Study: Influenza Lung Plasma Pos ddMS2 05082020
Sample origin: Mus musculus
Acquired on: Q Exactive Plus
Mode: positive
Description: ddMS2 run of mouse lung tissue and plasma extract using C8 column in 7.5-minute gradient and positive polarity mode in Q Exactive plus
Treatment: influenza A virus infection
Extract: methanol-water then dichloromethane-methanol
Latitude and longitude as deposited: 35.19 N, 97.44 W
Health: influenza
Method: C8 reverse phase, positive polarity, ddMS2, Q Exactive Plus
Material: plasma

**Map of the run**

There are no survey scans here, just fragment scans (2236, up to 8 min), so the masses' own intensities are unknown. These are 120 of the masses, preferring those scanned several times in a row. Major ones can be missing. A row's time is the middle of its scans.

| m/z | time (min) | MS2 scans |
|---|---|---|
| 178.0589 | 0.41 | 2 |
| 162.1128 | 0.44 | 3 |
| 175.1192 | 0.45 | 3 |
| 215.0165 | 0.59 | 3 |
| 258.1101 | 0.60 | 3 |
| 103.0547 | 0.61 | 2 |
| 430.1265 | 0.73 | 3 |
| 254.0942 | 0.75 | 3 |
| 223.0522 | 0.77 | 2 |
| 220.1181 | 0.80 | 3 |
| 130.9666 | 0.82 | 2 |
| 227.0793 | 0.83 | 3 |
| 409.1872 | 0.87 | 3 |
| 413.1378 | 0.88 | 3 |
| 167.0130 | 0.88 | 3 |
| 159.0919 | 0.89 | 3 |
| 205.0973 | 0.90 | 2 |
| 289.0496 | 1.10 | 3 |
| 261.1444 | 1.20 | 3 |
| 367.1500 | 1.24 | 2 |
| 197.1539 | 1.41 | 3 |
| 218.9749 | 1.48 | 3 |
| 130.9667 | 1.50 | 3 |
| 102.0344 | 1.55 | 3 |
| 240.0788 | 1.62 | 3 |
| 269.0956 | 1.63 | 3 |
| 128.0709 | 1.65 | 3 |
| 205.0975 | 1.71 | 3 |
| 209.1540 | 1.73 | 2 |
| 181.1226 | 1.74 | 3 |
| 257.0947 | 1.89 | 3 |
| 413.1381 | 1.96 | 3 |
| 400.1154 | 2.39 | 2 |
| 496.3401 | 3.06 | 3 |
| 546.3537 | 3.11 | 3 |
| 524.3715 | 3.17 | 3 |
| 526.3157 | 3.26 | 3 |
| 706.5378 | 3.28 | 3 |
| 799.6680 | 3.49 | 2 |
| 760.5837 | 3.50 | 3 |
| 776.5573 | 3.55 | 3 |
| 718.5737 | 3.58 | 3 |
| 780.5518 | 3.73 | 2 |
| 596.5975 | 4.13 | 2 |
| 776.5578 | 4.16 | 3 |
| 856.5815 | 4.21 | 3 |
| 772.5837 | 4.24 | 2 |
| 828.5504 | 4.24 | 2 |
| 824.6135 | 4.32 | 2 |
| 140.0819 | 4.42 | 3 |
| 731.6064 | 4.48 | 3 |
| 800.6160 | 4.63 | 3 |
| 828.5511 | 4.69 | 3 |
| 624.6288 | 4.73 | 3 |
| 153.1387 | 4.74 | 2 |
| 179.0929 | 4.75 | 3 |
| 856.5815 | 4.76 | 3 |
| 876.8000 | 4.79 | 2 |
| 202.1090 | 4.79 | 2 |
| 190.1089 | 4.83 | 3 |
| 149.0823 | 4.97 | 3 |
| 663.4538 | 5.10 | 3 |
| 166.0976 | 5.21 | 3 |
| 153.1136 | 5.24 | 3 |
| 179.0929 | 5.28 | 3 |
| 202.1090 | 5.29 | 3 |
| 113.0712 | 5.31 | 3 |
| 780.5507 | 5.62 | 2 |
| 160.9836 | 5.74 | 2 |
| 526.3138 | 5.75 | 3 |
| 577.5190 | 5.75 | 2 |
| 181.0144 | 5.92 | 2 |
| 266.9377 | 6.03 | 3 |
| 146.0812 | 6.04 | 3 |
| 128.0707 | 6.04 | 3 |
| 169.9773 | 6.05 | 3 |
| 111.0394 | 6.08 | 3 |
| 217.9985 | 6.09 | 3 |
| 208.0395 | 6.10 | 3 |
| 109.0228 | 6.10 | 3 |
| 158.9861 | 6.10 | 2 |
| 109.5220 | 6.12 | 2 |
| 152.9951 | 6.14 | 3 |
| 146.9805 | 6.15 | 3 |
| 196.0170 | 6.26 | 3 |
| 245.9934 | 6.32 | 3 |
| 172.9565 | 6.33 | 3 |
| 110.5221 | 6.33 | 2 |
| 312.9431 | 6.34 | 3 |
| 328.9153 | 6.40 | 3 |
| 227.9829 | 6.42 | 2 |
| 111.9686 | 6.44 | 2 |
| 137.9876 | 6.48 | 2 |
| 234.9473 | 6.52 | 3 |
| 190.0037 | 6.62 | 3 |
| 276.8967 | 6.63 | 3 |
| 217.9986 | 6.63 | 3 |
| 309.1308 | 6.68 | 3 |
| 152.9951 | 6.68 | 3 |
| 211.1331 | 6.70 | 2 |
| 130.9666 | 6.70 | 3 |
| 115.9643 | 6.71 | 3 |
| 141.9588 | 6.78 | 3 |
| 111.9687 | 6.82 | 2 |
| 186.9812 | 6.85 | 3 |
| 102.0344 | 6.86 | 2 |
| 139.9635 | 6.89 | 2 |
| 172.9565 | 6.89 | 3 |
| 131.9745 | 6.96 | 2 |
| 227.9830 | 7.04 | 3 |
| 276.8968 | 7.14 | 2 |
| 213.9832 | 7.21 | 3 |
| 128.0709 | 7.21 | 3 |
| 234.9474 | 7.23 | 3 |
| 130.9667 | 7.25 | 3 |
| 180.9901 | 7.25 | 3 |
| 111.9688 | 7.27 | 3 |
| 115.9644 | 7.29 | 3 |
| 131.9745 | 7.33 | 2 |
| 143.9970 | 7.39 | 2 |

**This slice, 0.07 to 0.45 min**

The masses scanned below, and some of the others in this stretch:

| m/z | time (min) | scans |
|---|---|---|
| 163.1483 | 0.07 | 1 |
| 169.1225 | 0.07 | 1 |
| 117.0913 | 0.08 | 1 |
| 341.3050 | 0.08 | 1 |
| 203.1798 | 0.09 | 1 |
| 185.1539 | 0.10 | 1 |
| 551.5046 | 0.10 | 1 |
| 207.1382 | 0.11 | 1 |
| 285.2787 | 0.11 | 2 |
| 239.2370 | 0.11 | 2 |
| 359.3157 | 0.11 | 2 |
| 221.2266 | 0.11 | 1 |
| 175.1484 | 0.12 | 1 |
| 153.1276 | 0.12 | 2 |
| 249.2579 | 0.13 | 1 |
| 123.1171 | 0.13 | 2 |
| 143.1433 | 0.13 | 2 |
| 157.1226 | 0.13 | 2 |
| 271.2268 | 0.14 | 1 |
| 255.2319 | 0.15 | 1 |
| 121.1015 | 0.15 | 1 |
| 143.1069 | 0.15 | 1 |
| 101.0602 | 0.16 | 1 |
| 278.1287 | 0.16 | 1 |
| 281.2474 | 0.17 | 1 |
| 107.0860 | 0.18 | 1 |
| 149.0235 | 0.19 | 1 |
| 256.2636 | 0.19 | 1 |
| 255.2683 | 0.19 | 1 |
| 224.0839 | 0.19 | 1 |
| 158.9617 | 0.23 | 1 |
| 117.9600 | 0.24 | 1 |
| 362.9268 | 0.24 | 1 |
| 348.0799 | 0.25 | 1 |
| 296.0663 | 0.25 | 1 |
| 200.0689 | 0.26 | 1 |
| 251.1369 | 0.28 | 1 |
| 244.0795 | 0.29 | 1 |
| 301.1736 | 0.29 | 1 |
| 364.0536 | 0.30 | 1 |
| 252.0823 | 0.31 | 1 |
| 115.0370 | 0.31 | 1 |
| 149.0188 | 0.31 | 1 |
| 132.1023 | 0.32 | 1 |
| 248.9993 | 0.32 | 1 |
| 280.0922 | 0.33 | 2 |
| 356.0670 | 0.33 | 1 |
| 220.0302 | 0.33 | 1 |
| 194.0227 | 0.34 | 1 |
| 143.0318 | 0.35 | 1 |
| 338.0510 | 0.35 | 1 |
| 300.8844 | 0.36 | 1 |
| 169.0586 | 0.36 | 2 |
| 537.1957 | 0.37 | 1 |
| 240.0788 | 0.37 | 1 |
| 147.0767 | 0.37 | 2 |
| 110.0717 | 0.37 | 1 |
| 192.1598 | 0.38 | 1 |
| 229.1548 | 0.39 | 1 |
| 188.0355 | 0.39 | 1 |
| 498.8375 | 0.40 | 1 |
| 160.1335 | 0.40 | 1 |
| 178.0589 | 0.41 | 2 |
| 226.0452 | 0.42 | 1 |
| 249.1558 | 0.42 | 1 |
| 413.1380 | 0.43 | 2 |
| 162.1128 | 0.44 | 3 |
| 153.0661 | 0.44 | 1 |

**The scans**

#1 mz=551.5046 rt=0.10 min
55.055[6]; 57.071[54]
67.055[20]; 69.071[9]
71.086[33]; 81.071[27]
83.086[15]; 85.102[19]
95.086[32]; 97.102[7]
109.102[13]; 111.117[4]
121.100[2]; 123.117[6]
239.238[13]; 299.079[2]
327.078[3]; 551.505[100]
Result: Ion formula probably C35H67O4+.
Fragment ions: 55.055: C4H7+; 57.071: C4H9+; 67.055: C5H7+; 69.071: C5H9+; 71.086: C5H11+; 81.071: C6H9+; 83.086: C6H11+; 85.102: C6H13+; 95.086: C7H11+; 97.102: C7H13+; 109.102: C8H13+; 111.117: C8H15+; 123.117: C9H15+; 239.238: C16H31O+; 551.505: precursor

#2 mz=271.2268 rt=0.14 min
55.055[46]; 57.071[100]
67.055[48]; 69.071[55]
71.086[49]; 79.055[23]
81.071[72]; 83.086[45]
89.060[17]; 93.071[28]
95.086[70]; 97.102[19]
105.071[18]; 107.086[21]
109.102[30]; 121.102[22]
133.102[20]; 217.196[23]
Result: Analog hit: FA 18:2;O | [M+H]+ | delta -26.0157 | -C2H2. That gives C16H30O3 ([M+H]+). Suggests C2H2 fewer. Treat the relationship as a lead only.
Fragment ions: 55.055: C4H7+; 57.071: C4H9+; 67.055: C5H7+; 69.071: C5H9+; 71.086: C5H11+; 79.055: C6H7+; 81.071: C6H9+; 83.086: C6H11+; 93.071: C7H9+; 95.086: C7H11+; 97.102: C7H13+; 105.071: C8H9+; 107.086: C8H11+; 109.102: C8H13+; 121.102: C9H13+; 133.102: C10H13+; 217.196: C16H25+ (loss of 3 H2O)

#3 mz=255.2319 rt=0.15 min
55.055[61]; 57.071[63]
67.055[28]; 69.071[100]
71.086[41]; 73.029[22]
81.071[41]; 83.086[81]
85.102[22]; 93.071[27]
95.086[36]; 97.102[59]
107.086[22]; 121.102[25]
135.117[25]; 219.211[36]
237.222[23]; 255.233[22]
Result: Ion formula C16H31O2+; adduct and structure open.
Fragment ions: 55.055: C4H7+; 57.071: C4H9+; 67.055: C5H7+; 69.071: C5H9+; 71.086: C5H11+; 73.029: C3H5O2+; 81.071: C6H9+; 83.086: C6H11+; 85.102: C6H13+; 93.071: C7H9+; 95.086: C7H11+; 97.102: C7H13+; 107.086: C8H11+; 121.102: C9H13+; 135.117: C10H15+; 219.211: C16H27+ (loss of 2 H2O); 237.222: C16H29O+ (loss of H2O); 255.233: precursor

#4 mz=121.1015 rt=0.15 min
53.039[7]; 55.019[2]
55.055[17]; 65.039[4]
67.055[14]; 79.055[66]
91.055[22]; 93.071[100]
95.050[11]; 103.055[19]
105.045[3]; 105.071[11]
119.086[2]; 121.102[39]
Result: Ion formula C9H13+; adduct and structure open.
Structure candidates for C9H14O [M+H-H2O]+, most likely first: cyclonona-2,6-dien-1-ol, OC1C=CCCC=CCC1, p=6%; nona-3,5,7-trien-2-ol, CC=CC=CC=CC(C)O, p=3%; something else, p=91%
Fragment ions: 53.039: C4H5+ (loss of C5H8); 55.055: C4H7+ (loss of C5H6); 65.039: C5H5+ (loss of C4H8); 67.055: C5H7+ (loss of C4H6); 79.055: C6H7+ (loss of C3H6); 91.055: C7H7+ (loss of C2H6); 93.071: C7H9+ (loss of C2H4); 105.071: C8H9+ (loss of CH4); 121.102: precursor

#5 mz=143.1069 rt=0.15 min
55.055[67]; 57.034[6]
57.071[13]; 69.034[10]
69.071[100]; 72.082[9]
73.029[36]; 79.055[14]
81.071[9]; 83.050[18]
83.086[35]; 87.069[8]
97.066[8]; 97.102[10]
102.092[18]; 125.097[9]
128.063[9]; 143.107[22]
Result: Likely formula C8H14O2 ([M+H]+, ion C8H15O2+).
Structure candidates for C8H14O2 [M+H]+, most likely first: gamma-Octanolactone, CCCCC1CCC(=O)O1, p=21%; CCCC1CCCC(=O)O1, p=15%; 5-butan-2-yloxolan-2-one, CCC(C)C1CCC(=O)O1, p=3%; something else, p=61%
Fragment ions: 55.055: C4H7+ (loss of C4H8O2); 57.034: C3H5O+ (loss of C5H10O); 57.071: C4H9+ (loss of C4H6O2); 69.034: C4H5O+ (loss of C4H10O); 69.071: C5H9+ (loss of C3H6O2); 73.029: C3H5O2+ (loss of C5H10); 79.055: C6H7+; 81.071: C6H9+ (loss of C2H6O2); 83.050: C5H7O+ (loss of C3H8O); 83.086: C6H11+ (loss of C2H4O2); 97.066: C6H9O+ (loss of C2H6O); 97.102: C7H13+ (loss of CH2O2); 125.097: C8H13O+ (loss of H2O); 143.107: precursor

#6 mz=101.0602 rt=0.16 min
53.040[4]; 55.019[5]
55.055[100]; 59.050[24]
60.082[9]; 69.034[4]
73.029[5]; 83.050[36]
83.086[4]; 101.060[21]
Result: Likely formula C5H8O2 ([M+H]+, ion C5H9O2+).
Structure candidates for C5H8O2 [M+H]+, most likely first: 5-valerolactone, O=C1CCCCO1, p=48%; pent-2-enoic acid, CCC=CC(=O)O, p=9%; 4-ethyloxetan-2-one, CCC1CC(=O)O1, p=5%; something else, p=38%
Fragment ions: 55.019: C3H3O+ (loss of C2H6O); 55.055: C4H7+ (loss of CH2O2); 59.050: C3H7O+ (loss of C2H2O); 69.034: C4H5O+ (loss of CH4O); 73.029: C3H5O2+ (loss of C2H4); 83.050: C5H7O+ (loss of H2O); 101.060: precursor

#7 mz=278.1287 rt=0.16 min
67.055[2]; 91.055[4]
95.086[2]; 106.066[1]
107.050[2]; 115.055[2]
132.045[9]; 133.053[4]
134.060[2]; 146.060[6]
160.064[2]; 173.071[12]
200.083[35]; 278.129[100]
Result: Coelenteramine, Nc1ncc(-c2ccc(O)cc2)nc1Cc1ccccc1 or a close isomer (C17H15N3O, [M+H]+). Class: Phenols.
Structure candidates for C17H15N3O [M+H]+, most likely first: Coelenteramine, Nc1ncc(-c2ccc(O)cc2)nc1Cc1ccccc1, p=48%; something else, p=52%
Fragment ions: 67.055: C5H7+; 91.055: C7H7+; 95.086: C7H11+; 107.050: C7H7O+; 115.055: C9H7+; 132.045: C8H6NO+; 133.053: C8H7NO+•; 134.060: C8H8NO+; 146.060: C9H8NO+; 173.071: C10H9N2O+; 200.083: C11H10N3O+ (loss of C6H6); 278.129: precursor

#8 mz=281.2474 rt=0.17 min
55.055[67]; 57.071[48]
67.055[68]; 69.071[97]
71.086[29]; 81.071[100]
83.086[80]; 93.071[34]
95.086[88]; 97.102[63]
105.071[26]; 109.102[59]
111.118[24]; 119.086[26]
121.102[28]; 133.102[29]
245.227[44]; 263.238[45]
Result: Ion formula C18H33O2+; adduct and structure open. Class: Fatty Acyls.
Fragment ions: 55.055: C4H7+; 57.071: C4H9+; 67.055: C5H7+; 69.071: C5H9+; 71.086: C5H11+; 81.071: C6H9+; 83.086: C6H11+; 93.071: C7H9+; 95.086: C7H11+; 97.102: C7H13+; 105.071: C8H9+; 109.102: C8H13+; 111.118: C8H15+; 119.086: C9H11+; 121.102: C9H13+; 133.102: C10H13+; 263.238: C18H31O+ (loss of H2O)

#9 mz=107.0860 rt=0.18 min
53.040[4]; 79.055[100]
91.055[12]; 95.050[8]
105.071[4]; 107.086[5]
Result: Comes out with scan 5, and the two masses fit one molecule, C8H14O2, as [M+H]+ there and [M+H-2H2O]+ here. The ion is then C8H11+.
Fragment ions: 79.055: C6H7+ (loss of C2H4); 91.055: C7H7+ (loss of CH4); 107.086: precursor

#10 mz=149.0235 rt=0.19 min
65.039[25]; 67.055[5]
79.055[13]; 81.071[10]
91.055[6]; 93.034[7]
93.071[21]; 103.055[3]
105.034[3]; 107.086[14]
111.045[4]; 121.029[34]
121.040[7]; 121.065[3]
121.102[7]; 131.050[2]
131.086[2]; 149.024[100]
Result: Ion formula C8H5O3+; adduct and structure open.

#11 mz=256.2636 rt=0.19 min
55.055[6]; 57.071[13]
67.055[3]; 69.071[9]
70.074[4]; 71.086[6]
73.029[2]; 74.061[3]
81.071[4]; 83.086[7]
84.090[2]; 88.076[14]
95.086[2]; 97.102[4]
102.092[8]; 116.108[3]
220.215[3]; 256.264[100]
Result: Tentatively Palmitamide, CCCCCCCCCCCCCCCC(N)=O or a related isomer (C16H33NO, [M+H]+).
Fragment ions: 55.055: C4H7+; 57.071: C4H9+; 67.055: C5H7+; 69.071: C5H9+; 71.086: C5H11+; 74.061: C3H8NO+; 81.071: C6H9+; 83.086: C6H11+; 88.076: C4H10NO+; 95.086: C7H11+; 97.102: C7H13+; 102.092: C5H12NO+; 116.108: C6H14NO+; 256.264: precursor

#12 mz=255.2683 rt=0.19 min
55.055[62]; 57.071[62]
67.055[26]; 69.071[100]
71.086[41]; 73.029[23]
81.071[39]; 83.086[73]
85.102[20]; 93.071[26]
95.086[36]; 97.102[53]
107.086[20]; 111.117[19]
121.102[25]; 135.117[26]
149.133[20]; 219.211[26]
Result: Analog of FA 18:1; mass difference -27.9949, -CO. That gives C17H34O ([M+H]+). The scaffold is a hypothesis.
Fragment ions: 55.055: C4H7+; 57.071: C4H9+; 67.055: C5H7+; 69.071: C5H9+; 71.086: C5H11+; 81.071: C6H9+; 83.086: C6H11+; 85.102: C6H13+; 95.086: C7H11+; 97.102: C7H13+; 111.117: C8H15+

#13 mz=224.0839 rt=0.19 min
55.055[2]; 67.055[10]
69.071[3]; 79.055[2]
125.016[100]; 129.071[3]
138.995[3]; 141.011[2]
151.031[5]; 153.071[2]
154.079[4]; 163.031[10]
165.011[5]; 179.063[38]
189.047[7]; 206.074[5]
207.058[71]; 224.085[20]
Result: Formula C12H14ClNO, ion [M+H]+. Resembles Norketamine (NC1(c2ccccc2Cl)CCCCC1=O) but not peak for peak; possibly an isomer.
Fragment ions: 67.055: C5H7+; 125.016: C7H6Cl+ (loss of C5H9NO); 129.071: C10H9+ (loss of C2H6ClNO); 138.995: C7H4ClO+ (loss of C5H11N); 141.011: C7H6ClO+ (loss of C5H9N); 151.031: C9H8Cl+ (loss of C3H7NO); 163.031: C10H8Cl+ (loss of C2H7NO); 165.011: C9H6ClO+ (loss of C3H9N); 179.063: C11H12Cl+ (loss of CH3NO); 189.047: C12H10Cl+ (loss of H2O + NH3); 206.074: C12H13ClN+ (loss of H2O); 207.058: C12H12ClO+ (loss of NH3); 224.085: precursor

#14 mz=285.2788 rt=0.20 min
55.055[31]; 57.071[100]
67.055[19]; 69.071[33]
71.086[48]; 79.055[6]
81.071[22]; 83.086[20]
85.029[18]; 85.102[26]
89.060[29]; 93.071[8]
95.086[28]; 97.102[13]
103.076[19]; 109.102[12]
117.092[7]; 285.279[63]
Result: Tentatively stearic acid, CCCCCCCCCCCCCCCCCC(=O)O or a related isomer (C18H36O2, [M+H]+).
Fragment ions: 55.055: C4H7+; 57.071: C4H9+; 67.055: C5H7+; 69.071: C5H9+; 71.086: C5H11+; 79.055: C6H7+; 81.071: C6H9+; 83.086: C6H11+; 85.102: C6H13+; 93.071: C7H9+; 95.086: C7H11+; 97.102: C7H13+; 103.076: C5H11O2+; 109.102: C8H13+; 117.092: C6H13O2+; 285.279: precursor

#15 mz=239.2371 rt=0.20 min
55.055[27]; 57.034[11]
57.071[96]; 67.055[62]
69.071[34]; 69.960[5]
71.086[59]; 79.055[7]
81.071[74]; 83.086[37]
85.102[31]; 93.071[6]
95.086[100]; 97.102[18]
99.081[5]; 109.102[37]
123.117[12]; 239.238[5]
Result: Ion formula C16H31O+; adduct and structure open.
Fragment ions: 55.055: C4H7+; 57.034: C3H5O+; 57.071: C4H9+; 67.055: C5H7+; 69.071: C5H9+; 71.086: C5H11+; 79.055: C6H7+; 81.071: C6H9+; 83.086: C6H11+; 85.102: C6H13+; 93.071: C7H9+; 95.086: C7H11+; 97.102: C7H13+; 99.081: C6H11O+; 109.102: C8H13+; 123.117: C9H15+; 239.238: precursor

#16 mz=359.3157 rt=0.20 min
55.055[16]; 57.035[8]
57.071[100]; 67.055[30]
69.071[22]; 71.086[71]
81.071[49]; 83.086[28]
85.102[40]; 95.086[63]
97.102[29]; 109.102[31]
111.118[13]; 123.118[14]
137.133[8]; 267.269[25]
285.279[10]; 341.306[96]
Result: C21H42O4, seen as [M+H]+: MG 18:0. The spectrum gives chain length, not branching or attachment site.
Fragment ions: 55.055: C4H7+; 57.035: C3H5O+; 57.071: C4H9+; 67.055: C5H7+; 69.071: C5H9+; 71.086: C5H11+; 81.071: C6H9+; 83.086: C6H11+; 85.102: C6H13+; 95.086: C7H11+; 97.102: C7H13+; 109.102: C8H13+; 111.118: C8H15+; 123.118: C9H15+; 137.133: C10H17+; 267.269: C18H35O+ (loss of C3H8O3)

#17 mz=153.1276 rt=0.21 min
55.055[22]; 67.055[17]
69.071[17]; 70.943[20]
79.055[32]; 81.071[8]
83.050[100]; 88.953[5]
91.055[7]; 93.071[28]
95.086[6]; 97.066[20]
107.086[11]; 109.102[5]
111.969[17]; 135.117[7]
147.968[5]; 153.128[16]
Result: Ion formula C10H17O+; adduct and structure open.
Fragment ions: 55.055: C4H7+ (loss of C6H10O); 67.055: C5H7+ (loss of C5H10O); 69.071: C5H9+ (loss of C5H8O); 79.055: C6H7+ (loss of C4H10O); 81.071: C6H9+ (loss of C4H8O); 83.050: C5H7O+ (loss of C5H10); 91.055: C7H7+; 93.071: C7H9+ (loss of C3H8O); 95.086: C7H11+ (loss of C3H6O); 97.066: C6H9O+ (loss of C4H8); 107.086: C8H11+ (loss of C2H6O); 109.102: C8H13+ (loss of C2H4O); 135.117: C10H15+ (loss of H2O); 153.128: precursor

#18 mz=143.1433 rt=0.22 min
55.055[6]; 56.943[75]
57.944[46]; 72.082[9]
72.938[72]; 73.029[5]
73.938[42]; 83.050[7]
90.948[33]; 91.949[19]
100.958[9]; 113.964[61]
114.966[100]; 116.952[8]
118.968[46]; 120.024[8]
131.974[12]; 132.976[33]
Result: Reads as inorganic or metal-containing ion.

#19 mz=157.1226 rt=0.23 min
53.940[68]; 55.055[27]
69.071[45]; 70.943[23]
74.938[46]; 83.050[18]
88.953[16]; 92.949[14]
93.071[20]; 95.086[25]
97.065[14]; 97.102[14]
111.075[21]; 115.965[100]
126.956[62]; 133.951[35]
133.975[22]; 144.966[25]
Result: Ion formula probably C9H17O2+. Much of the strong signal is not assigned to this ion.

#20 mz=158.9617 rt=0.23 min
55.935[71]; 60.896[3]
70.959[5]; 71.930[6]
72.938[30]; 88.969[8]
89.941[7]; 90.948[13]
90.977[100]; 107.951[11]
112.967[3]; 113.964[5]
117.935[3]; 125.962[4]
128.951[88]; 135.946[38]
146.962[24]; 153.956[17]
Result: Reads as salt cluster ion.

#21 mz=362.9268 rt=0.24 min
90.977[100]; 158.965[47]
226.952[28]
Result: Reads as salt cluster ion.

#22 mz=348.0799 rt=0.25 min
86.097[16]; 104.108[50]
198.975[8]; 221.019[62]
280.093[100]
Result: Small ions: 104.108 C5H14NO+, 86.097 C5H12N+. Possible markers: 104.108 (choline), 86.097 (leucine or isoleucine immonium). No confident formula. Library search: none.

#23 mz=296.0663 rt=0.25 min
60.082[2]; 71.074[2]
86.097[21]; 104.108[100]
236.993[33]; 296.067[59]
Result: Glycero-3-phosphocholine, C[N+](C)(C)CCOP(=O)([O-])OCC(O)CO; C8H20NO6P, [M+K]+. No standard was run.
Structure candidates for C8H20NO6P [M+K]+, most likely first: Glycero-3-phosphocholine, C[N+](C)(C)CCOP(=O)([O-])OCC(O)CO, p=95%; something else, p=5%
Fragment ions: 86.097: C5H12N+; 104.108: C5H14NO+ choline; 236.993: C5H11KO6P+ (*CCOP(=O)([O-])OCC(O)CO); 296.067: precursor

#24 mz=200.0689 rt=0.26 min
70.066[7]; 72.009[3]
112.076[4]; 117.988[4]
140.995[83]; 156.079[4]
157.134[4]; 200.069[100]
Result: Neutral losses: C3H9N to 140.995. Small ions: 112.076 C6H10NO+, 70.066 C4H8N+. No confident formula. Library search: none.

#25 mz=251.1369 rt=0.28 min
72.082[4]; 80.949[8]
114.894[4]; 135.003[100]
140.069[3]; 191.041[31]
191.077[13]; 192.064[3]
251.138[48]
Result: Ion formula C11H20N2NaO3+; adduct and structure open. This ion alone may not settle the call. Much of the strong signal is not assigned to this ion.

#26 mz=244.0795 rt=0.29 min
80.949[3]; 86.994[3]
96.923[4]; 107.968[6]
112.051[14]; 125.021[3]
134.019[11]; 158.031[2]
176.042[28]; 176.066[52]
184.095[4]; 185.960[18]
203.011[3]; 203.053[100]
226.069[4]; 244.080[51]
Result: Ion formula probably C8H15NNaO6+. A better scan would help confirm this.

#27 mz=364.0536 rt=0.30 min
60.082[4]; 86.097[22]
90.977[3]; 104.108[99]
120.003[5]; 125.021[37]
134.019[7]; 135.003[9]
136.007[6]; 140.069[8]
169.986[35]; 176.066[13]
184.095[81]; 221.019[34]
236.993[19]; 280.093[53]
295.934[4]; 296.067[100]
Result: Ion formula probably C9H21KNNaO8P+. This ion alone may not settle the call.
Fragment ions: 86.097: C5H12N+; 104.108: C5H14NO+; 140.069: C5H11NNaO2+; 184.095: C7H15NNaO3+; 221.019: C5H11NaO6P+; 236.993: C5H11KO6P+; 280.093: C8H20NNaO6P+ (loss of CHKO2)

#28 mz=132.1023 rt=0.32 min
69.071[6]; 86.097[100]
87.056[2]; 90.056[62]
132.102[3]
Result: Tentatively Leucine, CC(C)CC(N)C(=O)O or a related isomer (C6H13NO2, [M+H]+).
Fragment ions: 69.071: C5H9+ (loss of CH5NO2); 86.097: C5H12N+ (loss of CH2O2); 90.056: C3H8NO2+ (loss of C3H6); 132.102: precursor

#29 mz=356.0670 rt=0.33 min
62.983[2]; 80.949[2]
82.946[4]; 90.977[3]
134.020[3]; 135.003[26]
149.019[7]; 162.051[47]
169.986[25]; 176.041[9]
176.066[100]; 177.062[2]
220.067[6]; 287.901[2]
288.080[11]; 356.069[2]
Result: Formula candidates: C15H13F3N3O2S+ 0.88; C10H19N3O7PS+ 0.11. Top candidate: [M+H]+ of C15H12F3N3O2S. If C15H13F3N3O2S+: fragments: 162.051 C5H9FN3S+, 149.019 C4H6FN2OS+, 135.003 C3H4FN2OS+. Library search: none.

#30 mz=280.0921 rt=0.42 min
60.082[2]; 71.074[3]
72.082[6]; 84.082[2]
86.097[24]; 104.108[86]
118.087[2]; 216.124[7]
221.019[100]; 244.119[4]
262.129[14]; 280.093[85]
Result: Comes out with scan 23, and together they fit one molecule, C8H20NO6P, as [M+K]+ there and [M+Na]+ here. Level 2: Glycero-3-phosphocholine | C8H20NO6P | [M+Na]+ | C[N+](C)(C)CCOP(=O)([O-])OCC(O)CO.
Fragment ions: 60.082: C3H10N+ protonated trimethylamine; 86.097: C5H12N+; 104.108: C5H14NO+ choline; 221.019: C5H11NaO6P+ (*CCOP(=O)([O-])OCC(O)CO); 280.093: precursor

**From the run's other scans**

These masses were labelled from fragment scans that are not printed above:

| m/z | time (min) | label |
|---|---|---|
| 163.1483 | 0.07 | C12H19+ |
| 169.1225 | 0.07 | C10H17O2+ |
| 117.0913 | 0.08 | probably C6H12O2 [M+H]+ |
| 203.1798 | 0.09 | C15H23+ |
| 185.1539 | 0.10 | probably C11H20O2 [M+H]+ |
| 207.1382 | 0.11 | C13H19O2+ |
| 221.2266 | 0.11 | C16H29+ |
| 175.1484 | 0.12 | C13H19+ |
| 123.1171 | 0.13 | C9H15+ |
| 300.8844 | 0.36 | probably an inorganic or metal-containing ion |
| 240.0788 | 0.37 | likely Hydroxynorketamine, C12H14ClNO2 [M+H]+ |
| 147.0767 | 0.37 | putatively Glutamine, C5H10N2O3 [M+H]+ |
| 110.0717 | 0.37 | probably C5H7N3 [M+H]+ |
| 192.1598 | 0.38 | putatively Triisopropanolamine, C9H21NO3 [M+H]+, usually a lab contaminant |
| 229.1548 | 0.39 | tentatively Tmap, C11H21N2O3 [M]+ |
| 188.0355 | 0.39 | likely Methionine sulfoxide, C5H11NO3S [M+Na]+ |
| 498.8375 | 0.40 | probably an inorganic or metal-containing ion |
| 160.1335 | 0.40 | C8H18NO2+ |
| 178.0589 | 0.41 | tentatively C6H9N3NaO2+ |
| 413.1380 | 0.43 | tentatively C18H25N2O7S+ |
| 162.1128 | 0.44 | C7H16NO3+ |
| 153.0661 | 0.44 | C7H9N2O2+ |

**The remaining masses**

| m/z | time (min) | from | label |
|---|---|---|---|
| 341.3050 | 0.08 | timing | probably [M+H-H2O]+ of the molecule that gives 359.3157 (putatively MG 18:0) |
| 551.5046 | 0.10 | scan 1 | tentatively C35H67O4+ |
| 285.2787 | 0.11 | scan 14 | tentatively stearic acid or an isomer, C18H36O2 [M+H]+ |
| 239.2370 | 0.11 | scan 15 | C16H31O+ |
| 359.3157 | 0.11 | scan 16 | putatively MG 18:0, C21H42O4 [M+H]+ |
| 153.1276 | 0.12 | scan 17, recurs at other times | C10H17O+ (perhaps background, or a peak's tail) |
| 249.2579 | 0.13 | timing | probably [M+H-2H2O]+ of the molecule that gives 285.2787 (tentatively stearic acid or an isomer) |
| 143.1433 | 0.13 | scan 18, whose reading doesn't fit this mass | unassigned |
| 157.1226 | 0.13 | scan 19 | tentatively C9H17O2+ (the spectrum may be mixed) |
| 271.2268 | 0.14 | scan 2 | probably C16H30O3 [M+H]+ |
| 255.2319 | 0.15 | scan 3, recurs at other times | C16H31O2+ (perhaps background, or a peak's tail) |
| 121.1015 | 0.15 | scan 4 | C9H13+ |
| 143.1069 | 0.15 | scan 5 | probably C8H14O2 [M+H]+ |
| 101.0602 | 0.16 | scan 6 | probably C5H8O2 [M+H]+ |
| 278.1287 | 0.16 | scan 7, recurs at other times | Coelenteramine or an isomer, C17H15N3O [M+H]+ (perhaps background, or a peak's tail) |
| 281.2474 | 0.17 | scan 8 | C18H33O2+ |
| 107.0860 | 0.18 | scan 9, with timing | probably [M+H-2H2O]+ of the molecule that gives 143.1069 (C8H14O2) |
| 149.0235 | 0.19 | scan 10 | probably C8H5O3+ |
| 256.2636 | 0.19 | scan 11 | tentatively Palmitamide or an isomer, C16H33NO [M+H]+, usually a lab contaminant |
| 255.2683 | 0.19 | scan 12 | probably C17H34O [M+H]+ |
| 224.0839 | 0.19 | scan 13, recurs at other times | tentatively Norketamine or an isomer, C12H14ClNO [M+H]+ (perhaps background, or a peak's tail) |
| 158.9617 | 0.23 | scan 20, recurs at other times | probably a salt cluster ion (perhaps background, or a peak's tail) |
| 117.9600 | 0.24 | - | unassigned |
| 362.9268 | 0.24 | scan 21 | probably a salt cluster ion |
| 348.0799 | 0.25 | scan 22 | unassigned |
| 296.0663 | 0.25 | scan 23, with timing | probably [M+K]+ of the molecule that gives 280.0922 (putatively Glycero-3-phosphocholine) |
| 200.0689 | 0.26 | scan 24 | unassigned |
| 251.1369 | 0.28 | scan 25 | probably C11H20N2NaO3+ (the spectrum may be mixed) |
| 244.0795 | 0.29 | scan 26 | tentatively C8H15NNaO6+ |
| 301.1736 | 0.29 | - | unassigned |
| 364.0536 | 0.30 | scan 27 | tentatively C9H21KNNaO8P+ |
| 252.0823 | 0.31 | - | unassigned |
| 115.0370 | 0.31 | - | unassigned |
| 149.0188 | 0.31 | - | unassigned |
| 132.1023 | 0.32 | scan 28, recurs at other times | tentatively Leucine or an isomer, C6H13NO2 [M+H]+ (perhaps background, or a peak's tail) |
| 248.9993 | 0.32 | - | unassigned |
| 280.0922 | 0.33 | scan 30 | putatively Glycero-3-phosphocholine, C8H20NO6P [M+Na]+ |
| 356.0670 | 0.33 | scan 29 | unassigned |
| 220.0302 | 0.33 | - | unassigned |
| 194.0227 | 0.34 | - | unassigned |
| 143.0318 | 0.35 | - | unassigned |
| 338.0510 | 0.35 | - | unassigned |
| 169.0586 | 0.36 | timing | probably [M+Na]+ of the molecule that gives 147.0767 (putatively Glutamine) |
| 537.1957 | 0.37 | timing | probably [2M+Na]+ of the molecule that gives 280.0922 (putatively Glycero-3-phosphocholine) |
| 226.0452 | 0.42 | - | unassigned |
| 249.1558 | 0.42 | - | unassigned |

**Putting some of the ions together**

- At 0.11 min, 2 masses probably come from one molecule, tentatively stearic acid or an isomer (C18H36O2): 285.2787 [M+H]+ and 249.2579 [M+H-2H2O]+.
- At 0.11 min, 2 masses probably come from one molecule, putatively MG 18:0 (C21H42O4): 359.3157 [M+H]+ and 341.3050 [M+H-H2O]+.
- At 0.15 min, 2 masses probably come from one molecule, C8H14O2: 143.1069 [M+H]+ and 107.0860 [M+H-2H2O]+.
- At 0.33 min, 3 masses probably come from one molecule, putatively Glycero-3-phosphocholine (C8H20NO6P): 280.0922 [M+Na]+, 296.0663 [M+K]+ and 537.1957 [2M+Na]+.
- At 0.37 min, 2 masses probably come from one molecule, putatively Glutamine (C5H10N2O3): 147.0767 [M+H]+ and 169.0586 [M+Na]+.